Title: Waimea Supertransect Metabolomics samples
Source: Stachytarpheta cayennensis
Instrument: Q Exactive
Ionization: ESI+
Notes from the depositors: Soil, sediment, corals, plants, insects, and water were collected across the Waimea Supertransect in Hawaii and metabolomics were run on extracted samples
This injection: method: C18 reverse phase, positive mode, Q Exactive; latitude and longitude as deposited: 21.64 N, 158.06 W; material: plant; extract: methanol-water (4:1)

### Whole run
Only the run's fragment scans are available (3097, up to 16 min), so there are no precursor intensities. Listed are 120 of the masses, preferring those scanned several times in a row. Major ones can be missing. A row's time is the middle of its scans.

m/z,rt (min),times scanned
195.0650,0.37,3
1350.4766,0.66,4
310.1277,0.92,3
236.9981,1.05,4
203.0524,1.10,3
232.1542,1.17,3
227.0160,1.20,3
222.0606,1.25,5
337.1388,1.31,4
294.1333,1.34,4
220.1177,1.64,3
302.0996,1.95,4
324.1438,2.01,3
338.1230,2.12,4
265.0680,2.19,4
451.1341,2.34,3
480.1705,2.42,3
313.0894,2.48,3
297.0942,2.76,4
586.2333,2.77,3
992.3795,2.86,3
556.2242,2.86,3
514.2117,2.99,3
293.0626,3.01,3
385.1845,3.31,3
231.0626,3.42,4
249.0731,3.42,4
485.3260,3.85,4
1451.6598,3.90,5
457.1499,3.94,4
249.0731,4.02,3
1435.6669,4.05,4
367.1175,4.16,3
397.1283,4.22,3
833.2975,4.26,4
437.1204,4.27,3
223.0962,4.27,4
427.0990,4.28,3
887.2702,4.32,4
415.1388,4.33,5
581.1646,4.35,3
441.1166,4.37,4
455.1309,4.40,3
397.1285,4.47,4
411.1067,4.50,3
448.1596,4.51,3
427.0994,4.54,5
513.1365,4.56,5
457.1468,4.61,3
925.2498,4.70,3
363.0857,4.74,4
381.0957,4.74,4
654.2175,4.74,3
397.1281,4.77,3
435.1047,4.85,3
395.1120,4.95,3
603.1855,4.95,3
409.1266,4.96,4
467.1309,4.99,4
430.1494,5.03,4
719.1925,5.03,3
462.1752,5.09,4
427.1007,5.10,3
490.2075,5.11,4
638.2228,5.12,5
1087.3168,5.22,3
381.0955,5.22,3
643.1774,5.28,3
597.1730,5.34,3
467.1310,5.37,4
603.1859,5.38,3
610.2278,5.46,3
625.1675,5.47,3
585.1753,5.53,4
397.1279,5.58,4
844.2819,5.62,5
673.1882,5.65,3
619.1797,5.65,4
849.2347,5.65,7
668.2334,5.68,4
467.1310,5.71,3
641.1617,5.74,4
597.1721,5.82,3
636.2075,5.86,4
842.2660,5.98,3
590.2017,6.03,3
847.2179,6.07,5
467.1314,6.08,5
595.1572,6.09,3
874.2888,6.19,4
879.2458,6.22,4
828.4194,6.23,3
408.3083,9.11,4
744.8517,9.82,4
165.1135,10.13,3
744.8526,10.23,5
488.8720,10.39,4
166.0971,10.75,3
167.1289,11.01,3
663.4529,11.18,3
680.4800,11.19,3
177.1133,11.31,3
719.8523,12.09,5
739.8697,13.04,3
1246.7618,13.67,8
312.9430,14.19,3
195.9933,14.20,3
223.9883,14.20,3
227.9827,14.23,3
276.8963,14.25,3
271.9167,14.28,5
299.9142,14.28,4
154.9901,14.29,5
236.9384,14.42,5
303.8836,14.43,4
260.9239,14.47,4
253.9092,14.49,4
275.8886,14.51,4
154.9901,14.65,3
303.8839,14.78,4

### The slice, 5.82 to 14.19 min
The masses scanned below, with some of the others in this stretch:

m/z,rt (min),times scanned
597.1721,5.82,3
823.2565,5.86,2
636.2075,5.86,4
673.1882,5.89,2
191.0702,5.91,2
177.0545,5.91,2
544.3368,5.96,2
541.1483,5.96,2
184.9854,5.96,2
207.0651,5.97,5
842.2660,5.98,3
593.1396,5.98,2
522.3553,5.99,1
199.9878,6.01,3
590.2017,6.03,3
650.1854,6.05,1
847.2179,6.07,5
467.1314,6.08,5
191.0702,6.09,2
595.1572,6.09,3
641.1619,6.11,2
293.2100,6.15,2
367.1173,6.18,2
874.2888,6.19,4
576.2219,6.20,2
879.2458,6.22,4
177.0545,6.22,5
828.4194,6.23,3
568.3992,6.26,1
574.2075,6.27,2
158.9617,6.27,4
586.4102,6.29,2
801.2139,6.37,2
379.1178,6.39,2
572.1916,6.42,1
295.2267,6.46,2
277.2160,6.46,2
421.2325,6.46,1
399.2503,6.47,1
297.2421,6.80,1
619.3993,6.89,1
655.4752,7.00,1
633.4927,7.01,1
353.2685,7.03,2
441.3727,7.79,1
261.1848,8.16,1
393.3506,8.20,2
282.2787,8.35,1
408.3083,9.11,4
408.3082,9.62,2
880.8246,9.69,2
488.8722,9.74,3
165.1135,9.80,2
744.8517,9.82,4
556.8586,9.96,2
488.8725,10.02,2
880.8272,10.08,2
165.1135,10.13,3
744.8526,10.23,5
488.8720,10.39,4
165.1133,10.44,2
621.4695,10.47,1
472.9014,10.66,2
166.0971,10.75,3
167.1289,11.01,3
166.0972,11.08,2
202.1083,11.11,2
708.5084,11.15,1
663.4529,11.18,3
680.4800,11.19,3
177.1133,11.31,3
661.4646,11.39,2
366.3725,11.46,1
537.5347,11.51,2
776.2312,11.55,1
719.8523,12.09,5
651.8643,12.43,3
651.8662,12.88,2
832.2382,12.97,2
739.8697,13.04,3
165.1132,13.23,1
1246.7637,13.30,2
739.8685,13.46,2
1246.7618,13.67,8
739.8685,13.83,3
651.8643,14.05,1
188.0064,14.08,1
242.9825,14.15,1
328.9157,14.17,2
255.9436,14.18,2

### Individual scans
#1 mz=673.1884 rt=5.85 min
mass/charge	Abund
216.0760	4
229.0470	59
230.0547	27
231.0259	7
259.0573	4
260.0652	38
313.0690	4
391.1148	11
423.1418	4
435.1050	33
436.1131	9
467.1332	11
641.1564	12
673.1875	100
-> C34H34NaO13+; most likely C34H34O13 as [M+Na]+. No structure assigned.
Peak assignments:
229.0470: C11H10NaO4+
230.0547: C11H11NaO4+•
231.0259: C10H8NaO5+
259.0573: C12H12NaO5+
260.0652: C12H13NaO5+•
313.0690: C15H14NaO6+
391.1148: C21H20NaO6+
423.1418: C22H24NaO7+
435.1050: C22H20NaO8+
436.1131: C22H21NaO8+•
673.1875: C34H34NaO13+ precursor

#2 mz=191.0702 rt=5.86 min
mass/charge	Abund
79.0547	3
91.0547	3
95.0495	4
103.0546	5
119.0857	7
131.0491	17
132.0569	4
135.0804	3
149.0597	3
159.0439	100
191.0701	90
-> Level 3: related to the [M+H-H2O]+ ion of Sinapyl alcohol, COc1cc(C=CCO)cc(OC)c1O, with -H2 (-2.0157 Da). Ion formula C11H11O3+. The link is tentative.
Peak assignments:
79.0547: C6H7+ loss of C5H4O3
91.0547: C7H7+ loss of C4H4O3
95.0495: C6H7O+ loss of C5H4O2
103.0546: C8H7+ loss of C3H4O3
119.0857: C9H11+ loss of C2O3
131.0491: C9H7O+ loss of C2H4O2
135.0804: C9H11O+ loss of C2O2
149.0597: C9H9O2+ loss of C2H2O
159.0439: C10H7O2+ loss of CH4O
191.0701: C11H11O3+ precursor

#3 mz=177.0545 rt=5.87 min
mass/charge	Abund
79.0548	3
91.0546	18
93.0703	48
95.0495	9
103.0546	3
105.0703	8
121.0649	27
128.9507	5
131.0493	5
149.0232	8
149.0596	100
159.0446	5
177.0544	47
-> The ion is C10H9O3+.
Peak assignments:
91.0546: C7H7+ loss of C3H2O3
93.0703: C7H9+ loss of C3O3
95.0495: C6H7O+ loss of C4H2O2
105.0703: C8H9+ loss of C2O3
121.0649: C8H9O+ loss of C2O2
131.0493: C9H7O+ loss of CH2O2
149.0232: C8H5O3+ loss of C2H4
149.0596: C9H9O2+ loss of CO
159.0446: C10H7O2+ loss of H2O
177.0544: C10H9O3+ precursor

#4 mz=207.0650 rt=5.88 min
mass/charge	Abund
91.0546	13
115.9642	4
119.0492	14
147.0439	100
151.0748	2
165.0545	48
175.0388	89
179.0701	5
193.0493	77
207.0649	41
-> The ion is C11H11O4+.
Peak assignments:
91.0546: C7H7+ loss of C4H4O4
119.0492: C8H7O+ loss of C3H4O3
147.0439: C9H7O2+ loss of C2H4O2
165.0545: C9H9O3+ loss of C2H2O
175.0388: C10H7O3+ loss of CH4O
179.0701: C10H11O3+ loss of CO
193.0493: C10H9O4+ loss of CH2
207.0649: C11H11O4+ precursor

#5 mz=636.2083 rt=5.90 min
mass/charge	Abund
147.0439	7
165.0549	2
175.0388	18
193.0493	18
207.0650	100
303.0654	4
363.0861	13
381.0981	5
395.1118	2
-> C33H34NO12+; most likely C33H30O12 as [M+NH4]+. No structure assigned.
Peak assignments:
147.0439: C9H7O2+
175.0388: C10H7O3+
193.0493: C10H9O4+
207.0650: C11H11O4+
363.0861: C21H15O6+
381.0981: C21H17O7+

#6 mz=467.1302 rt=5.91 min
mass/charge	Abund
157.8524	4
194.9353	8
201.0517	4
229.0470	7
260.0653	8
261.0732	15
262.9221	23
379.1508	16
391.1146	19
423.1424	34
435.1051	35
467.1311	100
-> The ion is C23H24NaO9+. Possibly formed in the source.
Peak assignments:
201.0517: C10H10NaO3+
229.0470: C11H10NaO4+
260.0653: C12H13NaO5+•
261.0732: C12H14NaO5+
379.1508: C21H24NaO5+ loss of C2O4
391.1146: C21H20NaO6+ loss of C2H4O3
423.1424: C22H24NaO7+ loss of CO2
435.1051: C22H20NaO8+ loss of CH4O
467.1311: C23H24NaO9+ precursor

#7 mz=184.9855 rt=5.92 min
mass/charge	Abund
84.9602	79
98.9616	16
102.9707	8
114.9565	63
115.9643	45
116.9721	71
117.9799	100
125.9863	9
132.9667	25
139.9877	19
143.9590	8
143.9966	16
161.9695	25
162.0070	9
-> Likely inorganic or metal-containing ion.

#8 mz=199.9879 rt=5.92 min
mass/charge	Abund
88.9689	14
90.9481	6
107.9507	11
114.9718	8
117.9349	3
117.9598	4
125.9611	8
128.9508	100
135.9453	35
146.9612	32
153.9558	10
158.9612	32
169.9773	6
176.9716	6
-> Likely inorganic or metal-containing ion.

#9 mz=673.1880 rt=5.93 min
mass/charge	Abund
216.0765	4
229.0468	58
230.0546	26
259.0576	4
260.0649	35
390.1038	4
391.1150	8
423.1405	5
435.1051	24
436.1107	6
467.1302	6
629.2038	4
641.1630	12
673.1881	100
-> C34H34NaO13+; most likely C34H34O13 as [M+Na]+. No structure assigned.
Peak assignments:
229.0468: C11H10NaO4+
230.0546: C11H11NaO4+•
259.0576: C12H12NaO5+
391.1150: C21H20NaO6+
435.1051: C22H20NaO8+
467.1302: C32H19O4+
641.1630: C33H30NaO12+ loss of CH4O
673.1881: C34H34NaO13+ precursor

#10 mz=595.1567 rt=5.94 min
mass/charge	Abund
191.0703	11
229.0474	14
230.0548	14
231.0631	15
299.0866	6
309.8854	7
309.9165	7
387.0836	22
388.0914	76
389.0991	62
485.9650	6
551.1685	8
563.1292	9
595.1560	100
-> C32H28NaO10+; most likely C32H28O10 as [M+Na]+. No structure assigned.
Peak assignments:
191.0703: C11H11O3+
229.0474: C11H10NaO4+
230.0548: C11H11NaO4+•
231.0631: C11H12NaO4+
387.0836: C21H16NaO6+
388.0914: C21H17NaO6+•
389.0991: C21H18NaO6+
551.1685: C31H28NaO8+ loss of CO2
595.1560: C32H28NaO10+ precursor

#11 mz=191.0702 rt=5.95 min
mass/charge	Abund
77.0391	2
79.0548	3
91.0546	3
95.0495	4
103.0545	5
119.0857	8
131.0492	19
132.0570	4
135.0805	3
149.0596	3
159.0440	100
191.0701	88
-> Level 3: related to the [M+H-H2O]+ ion of Sinapyl alcohol, COc1cc(C=CCO)cc(OC)c1O, with -H2 (-2.0157 Da). Ion formula C11H11O3+. The link is tentative.
Peak assignments:
77.0391: C6H5+ loss of C5H6O3
79.0548: C6H7+ loss of C5H4O3
91.0546: C7H7+ loss of C4H4O3
95.0495: C6H7O+ loss of C5H4O2
103.0545: C8H7+ loss of C3H4O3
119.0857: C9H11+ loss of C2O3
131.0492: C9H7O+ loss of C2H4O2
135.0805: C9H11O+ loss of C2O2
149.0596: C9H9O2+ loss of C2H2O
159.0440: C10H7O2+ loss of CH4O
191.0701: C11H11O3+ precursor

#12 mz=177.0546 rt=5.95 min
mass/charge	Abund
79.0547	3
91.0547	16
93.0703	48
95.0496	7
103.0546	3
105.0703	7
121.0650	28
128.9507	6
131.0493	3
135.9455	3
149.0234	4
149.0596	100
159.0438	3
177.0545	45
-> The ion is C10H9O3+.
Peak assignments:
91.0547: C7H7+ loss of C3H2O3
93.0703: C7H9+ loss of C3O3
95.0496: C6H7O+ loss of C4H2O2
105.0703: C8H9+ loss of C2O3
121.0650: C8H9O+ loss of C2O2
149.0596: C9H9O2+ loss of CO
177.0545: C10H9O3+ precursor

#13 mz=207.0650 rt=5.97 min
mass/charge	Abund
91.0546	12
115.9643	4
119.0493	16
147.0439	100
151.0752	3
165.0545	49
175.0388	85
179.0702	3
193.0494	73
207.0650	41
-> The ion is C11H11O4+.
Peak assignments:
91.0546: C7H7+ loss of C4H4O4
119.0493: C8H7O+ loss of C3H4O3
147.0439: C9H7O2+ loss of C2H4O2
165.0545: C9H9O3+ loss of C2H2O
175.0388: C10H7O3+ loss of CH4O
193.0494: C10H9O4+ loss of CH2
207.0650: C11H11O4+ precursor

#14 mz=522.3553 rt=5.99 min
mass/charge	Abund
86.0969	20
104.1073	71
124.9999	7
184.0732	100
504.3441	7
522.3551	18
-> Lipid: LPC 18:1 (C26H52NO7P, [M+H]+). Double-bond position and branching are not determined.
Peak assignments:
86.0969: C5H12N+
104.1073: C5H14NO+
124.9999: C2H6O4P+
184.0732: C5H15NO4P+
504.3441: C26H51NO6P+ loss of H2O
522.3551: C26H53NO7P+ precursor

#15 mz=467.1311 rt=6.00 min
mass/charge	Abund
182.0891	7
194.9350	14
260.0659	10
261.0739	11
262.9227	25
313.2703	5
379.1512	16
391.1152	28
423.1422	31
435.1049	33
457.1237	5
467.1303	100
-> C23H24NaO9+; most likely C23H24O9 as [M+Na]+. No structure assigned.
Peak assignments:
260.0659: C12H13NaO5+•
261.0739: C12H14NaO5+
379.1512: C21H24NaO5+ loss of C2O4
391.1152: C21H20NaO6+ loss of C2H4O3
423.1422: C22H24NaO7+ loss of CO2
435.1049: C22H20NaO8+ loss of CH4O
467.1303: C23H24NaO9+ precursor

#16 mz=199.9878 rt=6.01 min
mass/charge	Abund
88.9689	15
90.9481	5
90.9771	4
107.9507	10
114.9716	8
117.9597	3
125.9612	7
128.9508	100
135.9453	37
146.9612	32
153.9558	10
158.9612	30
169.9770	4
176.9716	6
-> Likely inorganic or metal-containing ion.

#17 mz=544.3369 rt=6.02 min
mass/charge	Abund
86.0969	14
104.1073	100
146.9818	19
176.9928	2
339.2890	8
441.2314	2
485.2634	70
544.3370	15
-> Elutes with scan 14, and the two masses fit one molecule, C26H52NO7P, as [M+H]+ there and [M+Na]+ here. Lipid LPC 18:1 (C26H52NO7P, [M+Na]+), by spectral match.
Peak assignments:
86.0969: C5H12N+
104.1073: C5H14NO+
146.9818: C2H5NaO4P+
339.2890: C21H39O3+
485.2634: C23H43NaO7P+ loss of C3H9N
544.3370: C26H52NNaO7P+ precursor

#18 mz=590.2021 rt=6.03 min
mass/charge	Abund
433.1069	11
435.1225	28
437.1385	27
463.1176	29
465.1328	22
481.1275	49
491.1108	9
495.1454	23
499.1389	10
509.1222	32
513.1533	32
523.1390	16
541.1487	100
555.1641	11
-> Appears at about the same time as scan 10, and the two masses fit one molecule, C32H28O10, as [M+Na]+ there and [M+NH4]+ here. That would make the ion C32H32NO10+.
Peak assignments:
437.1385: C28H21O5+ loss of C4H11NO5
463.1176: C29H19O6+
465.1328: C29H21O6+
481.1275: C29H21O7+
495.1454: C30H23O7+
499.1389: C29H23O8+ loss of C3H9NO2
509.1222: C30H21O8+
513.1533: C30H25O8+ loss of C2H7NO2
523.1390: C31H23O8+
541.1487: C31H25O9+
555.1641: C32H27O9+ loss of H2O + NH3

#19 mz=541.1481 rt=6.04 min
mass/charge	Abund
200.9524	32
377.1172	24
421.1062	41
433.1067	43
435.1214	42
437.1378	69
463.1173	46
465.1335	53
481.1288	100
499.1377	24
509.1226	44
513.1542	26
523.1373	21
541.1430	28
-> Best ion formula, uncertain: C31H25O9+.
Peak assignments:
377.1172: C26H17O3+ loss of C5H8O6
421.1062: C27H17O5+ loss of C4H8O4
433.1067: C28H17O5+ loss of C3H8O4
437.1378: C28H21O5+ loss of C3H4O4
463.1173: C29H19O6+ loss of C2H6O3
465.1335: C29H21O6+ loss of C2H4O3
481.1288: C29H21O7+ loss of C2H4O2
499.1377: C29H23O8+ loss of C2H2O
509.1226: C30H21O8+ loss of CH4O
513.1542: C30H25O8+ loss of CO

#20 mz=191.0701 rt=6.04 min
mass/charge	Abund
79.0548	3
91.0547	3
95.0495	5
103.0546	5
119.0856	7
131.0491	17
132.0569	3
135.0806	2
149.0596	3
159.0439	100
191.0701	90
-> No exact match. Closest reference: Sinapyl alcohol, COc1cc(C=CCO)cc(OC)c1O ([M+H-H2O]+ 193.0859), shifted by -2.0157 (-H2). Ion formula C11H11O3+. Treat the relationship as a lead only.
Peak assignments:
79.0548: C6H7+ loss of C5H4O3
91.0547: C7H7+ loss of C4H4O3
95.0495: C6H7O+ loss of C5H4O2
103.0546: C8H7+ loss of C3H4O3
119.0856: C9H11+ loss of C2O3
131.0491: C9H7O+ loss of C2H4O2
135.0806: C9H11O+ loss of C2O2
149.0596: C9H9O2+ loss of C2H2O
159.0439: C10H7O2+ loss of CH4O
191.0701: C11H11O3+ precursor

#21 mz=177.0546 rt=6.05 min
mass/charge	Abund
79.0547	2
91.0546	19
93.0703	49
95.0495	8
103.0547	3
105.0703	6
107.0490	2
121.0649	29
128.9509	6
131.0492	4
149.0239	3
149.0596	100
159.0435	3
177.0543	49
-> The ion is C10H9O3+.
Peak assignments:
91.0546: C7H7+ loss of C3H2O3
93.0703: C7H9+ loss of C3O3
95.0495: C6H7O+ loss of C4H2O2
105.0703: C8H9+ loss of C2O3
121.0649: C8H9O+ loss of C2O2
131.0492: C9H7O+ loss of CH2O2
149.0596: C9H9O2+ loss of CO
177.0543: C10H9O3+ precursor

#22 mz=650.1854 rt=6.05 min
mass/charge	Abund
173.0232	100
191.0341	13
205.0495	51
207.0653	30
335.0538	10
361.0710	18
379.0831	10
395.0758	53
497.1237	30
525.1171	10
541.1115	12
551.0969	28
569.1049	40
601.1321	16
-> C33H32NO13+; most likely C33H28O13 as [M+NH4]+. No structure assigned.
Peak assignments:
191.0341: C10H7O4+
205.0495: C11H9O4+
207.0653: C11H11O4+
361.0710: C21H13O6+
379.0831: C21H15O7+
395.0758: C21H15O8+
497.1237: C29H21O8+ loss of C4H11NO5
525.1171: C30H21O9+
551.0969: C31H19O10+

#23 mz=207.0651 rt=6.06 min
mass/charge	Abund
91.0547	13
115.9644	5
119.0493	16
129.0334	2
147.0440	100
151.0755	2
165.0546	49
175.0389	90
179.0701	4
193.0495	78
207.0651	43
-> The ion is C11H11O4+.
Peak assignments:
91.0547: C7H7+ loss of C4H4O4
119.0493: C8H7O+ loss of C3H4O3
147.0440: C9H7O2+ loss of C2H4O2
165.0546: C9H9O3+ loss of C2H2O
175.0389: C10H7O3+ loss of CH4O
179.0701: C10H11O3+ loss of CO
193.0495: C10H9O4+ loss of CH2
207.0651: C11H11O4+ precursor

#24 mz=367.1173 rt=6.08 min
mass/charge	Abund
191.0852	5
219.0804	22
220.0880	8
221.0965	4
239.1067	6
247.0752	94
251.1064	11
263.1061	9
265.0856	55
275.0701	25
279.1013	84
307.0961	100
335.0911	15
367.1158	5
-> The ion is C21H19O6+.
Peak assignments:
191.0852: C15H11+ loss of C6H8O6
219.0804: C16H11O+ loss of C5H8O5
221.0965: C16H13O+ loss of C5H6O5
239.1067: C16H15O2+ loss of C5H4O4
247.0752: C17H11O2+ loss of C4H8O4
251.1064: C17H15O2+ loss of C4H4O4
263.1061: C18H15O2+ loss of C3H4O4
265.0856: C17H13O3+ loss of C4H6O3
275.0701: C18H11O3+ loss of C3H8O3
279.1013: C18H15O3+ loss of C3H4O3
307.0961: C19H15O4+ loss of C2H4O2
335.0911: C20H15O5+ loss of CH4O
367.1158: C21H19O6+ precursor

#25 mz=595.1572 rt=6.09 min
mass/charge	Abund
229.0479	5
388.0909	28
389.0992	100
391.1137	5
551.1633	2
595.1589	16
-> Best ion formula, uncertain: C32H28NaO10+. This scan alone may not settle the call.
Peak assignments:
229.0479: C11H10NaO4+
389.0992: C21H18NaO6+
595.1589: C32H28NaO10+ precursor

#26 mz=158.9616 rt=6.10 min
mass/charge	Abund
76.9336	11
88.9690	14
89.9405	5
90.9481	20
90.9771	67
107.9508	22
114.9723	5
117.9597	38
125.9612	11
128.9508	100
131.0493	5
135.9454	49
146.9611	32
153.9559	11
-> Likely salt cluster ion.

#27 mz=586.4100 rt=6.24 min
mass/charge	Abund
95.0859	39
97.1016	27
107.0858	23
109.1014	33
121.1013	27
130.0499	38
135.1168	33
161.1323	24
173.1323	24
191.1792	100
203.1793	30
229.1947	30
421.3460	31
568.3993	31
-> C35H56NO6+; most likely C35H55NO6 as [M+H]+. No structure assigned.
Peak assignments:
95.0859: C7H11+
97.1016: C7H13+
107.0858: C8H11+
109.1014: C8H13+
121.1013: C9H13+
130.0499: C5H8NO3+
135.1168: C10H15+
161.1323: C12H17+
173.1323: C13H17+
191.1792: C14H23+
203.1793: C15H23+
229.1947: C17H25+
421.3460: C30H45O+ loss of C5H11NO5
568.3993: C35H54NO5+ loss of H2O

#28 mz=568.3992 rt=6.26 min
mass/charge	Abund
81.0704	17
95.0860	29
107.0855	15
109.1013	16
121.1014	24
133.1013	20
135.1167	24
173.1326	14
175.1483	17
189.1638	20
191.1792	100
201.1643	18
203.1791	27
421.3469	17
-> Comes out with scan 27, and together they fit one molecule, C35H55NO6, as [M+H]+ there and [M+H-H2O]+ here. That would make the ion C35H54NO5+.
Peak assignments:
81.0704: C6H9+
95.0860: C7H11+
107.0855: C8H11+
109.1013: C8H13+
121.1014: C9H13+
133.1013: C10H13+
135.1167: C10H15+
175.1483: C13H19+
189.1638: C14H21+
191.1792: C14H23+
201.1643: C15H21+
203.1791: C15H23+

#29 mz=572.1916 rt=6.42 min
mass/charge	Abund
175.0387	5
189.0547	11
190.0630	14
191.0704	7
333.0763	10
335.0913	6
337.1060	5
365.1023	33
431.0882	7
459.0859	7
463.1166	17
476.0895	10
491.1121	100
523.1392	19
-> Candidate ion formulas, none certain: C24H34N3O11S+, score 0.11.

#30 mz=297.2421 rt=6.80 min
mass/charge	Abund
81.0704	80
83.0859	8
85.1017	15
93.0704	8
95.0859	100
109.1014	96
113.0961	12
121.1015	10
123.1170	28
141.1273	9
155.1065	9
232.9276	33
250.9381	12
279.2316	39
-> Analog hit: FA 18:2 | [M+H-H2O]+ | delta +34.0055 | +H2O2. Ion formula C18H33O3+. The formula is firmer than the structure.
Peak assignments:
81.0704: C6H9+
83.0859: C6H11+
85.1017: C6H13+
93.0704: C7H9+
95.0859: C7H11+
109.1014: C8H13+ loss of C10H20O3
113.0961: C7H13O+ loss of C11H20O2
121.1015: C9H13+ loss of C9H20O3
123.1170: C9H15+ loss of C9H18O3
141.1273: C9H17O+ loss of C9H16O2
155.1065: C9H15O2+ loss of C9H18O
279.2316: C18H31O2+ loss of H2O

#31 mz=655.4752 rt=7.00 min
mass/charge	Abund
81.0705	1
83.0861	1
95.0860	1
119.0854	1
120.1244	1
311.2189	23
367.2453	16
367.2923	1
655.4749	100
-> Low-mass fragments fit 81.0705 C6H9+.

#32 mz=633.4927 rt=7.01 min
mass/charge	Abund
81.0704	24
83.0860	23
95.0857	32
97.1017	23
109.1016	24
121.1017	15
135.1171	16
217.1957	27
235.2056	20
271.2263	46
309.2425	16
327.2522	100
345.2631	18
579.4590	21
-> Low-mass fragments fit 135.1171 C10H15+, 121.1017 C9H13+, 109.1016 C8H13+, 97.1017 C7H13+, 95.0857 C7H11+, 83.0860 C6H11+, 81.0704 C6H9+.

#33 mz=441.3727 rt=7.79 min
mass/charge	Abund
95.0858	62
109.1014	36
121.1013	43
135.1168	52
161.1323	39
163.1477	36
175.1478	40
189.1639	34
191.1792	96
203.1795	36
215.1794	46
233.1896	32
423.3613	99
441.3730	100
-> The ion is C30H49O2+.
Peak assignments:
95.0858: C7H11+
109.1014: C8H13+
121.1013: C9H13+
135.1168: C10H15+
161.1323: C12H17+
163.1477: C12H19+
175.1478: C13H19+
189.1639: C14H21+
191.1792: C14H23+
203.1795: C15H23+
215.1794: C16H23+
233.1896: C16H25O+
423.3613: C30H47O+ loss of H2O
441.3730: C30H49O2+ precursor

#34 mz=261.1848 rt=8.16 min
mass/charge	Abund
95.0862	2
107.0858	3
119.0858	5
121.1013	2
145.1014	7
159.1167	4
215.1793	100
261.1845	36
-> The ion is C17H25O2+.
Peak assignments:
119.0858: C9H11+ loss of C8H14O2
145.1014: C11H13+ loss of C6H12O2
215.1793: C16H23+ loss of CH2O2
261.1845: C17H25O2+ precursor

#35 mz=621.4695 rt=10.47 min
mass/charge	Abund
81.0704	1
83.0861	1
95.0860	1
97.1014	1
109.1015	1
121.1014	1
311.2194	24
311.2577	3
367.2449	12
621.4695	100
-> Candidate ion formulas, none certain: C35H66NaO7+, score 0.41.

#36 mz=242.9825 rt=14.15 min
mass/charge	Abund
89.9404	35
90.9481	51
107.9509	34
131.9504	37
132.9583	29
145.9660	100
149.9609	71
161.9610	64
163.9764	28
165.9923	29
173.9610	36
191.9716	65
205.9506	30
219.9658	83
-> Likely inorganic or metal-containing ion.

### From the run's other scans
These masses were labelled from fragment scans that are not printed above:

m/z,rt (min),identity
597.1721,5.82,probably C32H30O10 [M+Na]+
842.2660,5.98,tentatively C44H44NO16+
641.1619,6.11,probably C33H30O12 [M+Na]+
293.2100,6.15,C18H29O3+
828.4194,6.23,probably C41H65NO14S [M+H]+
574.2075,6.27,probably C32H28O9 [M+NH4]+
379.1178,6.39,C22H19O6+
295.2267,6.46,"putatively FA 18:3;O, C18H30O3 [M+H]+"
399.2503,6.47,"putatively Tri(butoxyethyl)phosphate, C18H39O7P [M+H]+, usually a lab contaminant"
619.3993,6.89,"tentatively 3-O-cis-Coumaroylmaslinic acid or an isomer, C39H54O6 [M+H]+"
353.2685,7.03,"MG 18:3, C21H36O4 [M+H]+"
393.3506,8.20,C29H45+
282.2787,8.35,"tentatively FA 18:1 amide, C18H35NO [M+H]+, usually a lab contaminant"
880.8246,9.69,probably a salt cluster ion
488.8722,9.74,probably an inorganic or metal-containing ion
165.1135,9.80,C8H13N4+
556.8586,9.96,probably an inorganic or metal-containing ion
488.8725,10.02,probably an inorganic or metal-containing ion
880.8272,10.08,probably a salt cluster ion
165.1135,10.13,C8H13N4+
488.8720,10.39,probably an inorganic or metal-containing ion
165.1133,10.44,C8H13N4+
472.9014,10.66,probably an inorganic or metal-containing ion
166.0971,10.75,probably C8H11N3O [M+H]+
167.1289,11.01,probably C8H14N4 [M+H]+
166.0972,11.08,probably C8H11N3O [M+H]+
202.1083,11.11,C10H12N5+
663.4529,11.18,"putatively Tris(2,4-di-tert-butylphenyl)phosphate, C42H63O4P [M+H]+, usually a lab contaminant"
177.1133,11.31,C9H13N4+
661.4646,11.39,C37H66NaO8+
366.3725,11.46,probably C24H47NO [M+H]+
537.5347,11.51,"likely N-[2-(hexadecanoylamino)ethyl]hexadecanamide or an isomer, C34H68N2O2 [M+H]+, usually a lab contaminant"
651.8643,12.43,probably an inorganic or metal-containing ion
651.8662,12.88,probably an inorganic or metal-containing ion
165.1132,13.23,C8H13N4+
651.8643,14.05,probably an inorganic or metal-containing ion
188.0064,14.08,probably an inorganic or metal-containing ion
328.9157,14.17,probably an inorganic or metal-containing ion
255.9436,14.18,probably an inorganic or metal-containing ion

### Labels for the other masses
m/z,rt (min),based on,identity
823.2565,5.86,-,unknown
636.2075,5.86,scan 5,probably C33H30O12 [M+NH4]+
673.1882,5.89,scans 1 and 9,probably C34H34O13 [M+Na]+
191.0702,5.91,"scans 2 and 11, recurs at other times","C11H11O3+ (perhaps background, or a peak's tail)"
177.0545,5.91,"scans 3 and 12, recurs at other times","C10H9O3+ (perhaps background, or a peak's tail)"
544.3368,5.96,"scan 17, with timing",probably [M+Na]+ of the molecule that gives 522.3553 (LPC 18:1)
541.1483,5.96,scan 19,tentatively C31H25O9+
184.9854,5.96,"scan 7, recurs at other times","probably an inorganic or metal-containing ion (perhaps background, or a peak's tail)"
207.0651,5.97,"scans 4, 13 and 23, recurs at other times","C11H11O4+ (perhaps background, or a peak's tail)"
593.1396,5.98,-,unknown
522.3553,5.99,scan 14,"LPC 18:1, C26H52NO7P [M+H]+"
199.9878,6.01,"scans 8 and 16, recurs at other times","probably an inorganic or metal-containing ion (perhaps background, or a peak's tail)"
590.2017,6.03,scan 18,probably C32H28O10 [M+NH4]+
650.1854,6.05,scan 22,probably C33H28O13 [M+NH4]+
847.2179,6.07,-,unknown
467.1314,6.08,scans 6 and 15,probably C23H24O9 [M+Na]+
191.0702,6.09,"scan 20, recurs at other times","C11H11O3+ (perhaps background, or a peak's tail)"
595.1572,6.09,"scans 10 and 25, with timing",probably [M+Na]+ of the molecule that gives 590.2017 (C32H28O10)
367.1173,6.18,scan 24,C21H19O6+
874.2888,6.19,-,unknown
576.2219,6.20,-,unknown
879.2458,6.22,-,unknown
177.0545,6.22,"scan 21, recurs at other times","C10H9O3+ (perhaps background, or a peak's tail)"
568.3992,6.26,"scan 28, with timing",probably [M+H-H2O]+ of the molecule that gives 586.4102 (C35H55NO6)
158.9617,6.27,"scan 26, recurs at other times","probably a salt cluster ion (perhaps background, or a peak's tail)"
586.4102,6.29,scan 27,probably C35H55NO6 [M+H]+
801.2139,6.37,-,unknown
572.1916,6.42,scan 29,unknown
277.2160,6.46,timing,probably [M+H-H2O]+ of the molecule that gives 295.2267 (putatively FA 18:3;O)
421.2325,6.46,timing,"probably [M+Na]+ of the molecule that gives 399.2503 (putatively Tri(butoxyethyl)phosphate), usually a lab contaminant"
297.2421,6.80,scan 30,C18H33O3+
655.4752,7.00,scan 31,unknown
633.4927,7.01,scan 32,unknown
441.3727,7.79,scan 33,C30H49O2+
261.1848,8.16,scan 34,C17H25O2+
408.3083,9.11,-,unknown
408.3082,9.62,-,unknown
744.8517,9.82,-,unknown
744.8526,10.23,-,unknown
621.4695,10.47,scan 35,unknown
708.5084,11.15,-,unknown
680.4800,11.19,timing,"probably [M+NH4]+ of the molecule that gives 663.4529 (putatively Tris(2,4-di-tert-butylphenyl)phosphate), usually a lab contaminant"
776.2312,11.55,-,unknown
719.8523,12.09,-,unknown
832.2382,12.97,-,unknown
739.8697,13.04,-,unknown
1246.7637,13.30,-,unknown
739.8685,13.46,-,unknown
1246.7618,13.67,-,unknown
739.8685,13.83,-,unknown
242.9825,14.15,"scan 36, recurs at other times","probably an inorganic or metal-containing ion (perhaps background, or a peak's tail)"

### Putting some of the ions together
- At 5.99 min, 2 masses probably come from one molecule, LPC 18:1 (C26H52NO7P): 522.3553 [M+H]+ and 544.3368 [M+Na]+.
- At 6.03 min, 2 masses probably come from one molecule, C32H28O10: 590.2017 [M+NH4]+ and 595.1572 [M+Na]+.
- At 6.29 min, 2 masses probably come from one molecule, C35H55NO6: 586.4102 [M+H]+ and 568.3992 [M+H-H2O]+.
- At 6.46 min, 2 masses probably come from one molecule, putatively FA 18:3;O (C18H30O3): 295.2267 [M+H]+ and 277.2160 [M+H-H2O]+.
- At 6.47 min, 2 masses probably come from one molecule, putatively Tri(butoxyethyl)phosphate (C18H39O7P), usually a lab contaminant: 399.2503 [M+H]+ and 421.2325 [M+Na]+.
- At 11.18 min, 2 masses probably come from one molecule, putatively Tris(2,4-di-tert-butylphenyl)phosphate (C42H63O4P), usually a lab contaminant: 663.4529 [M+H]+ and 680.4800 [M+NH4]+.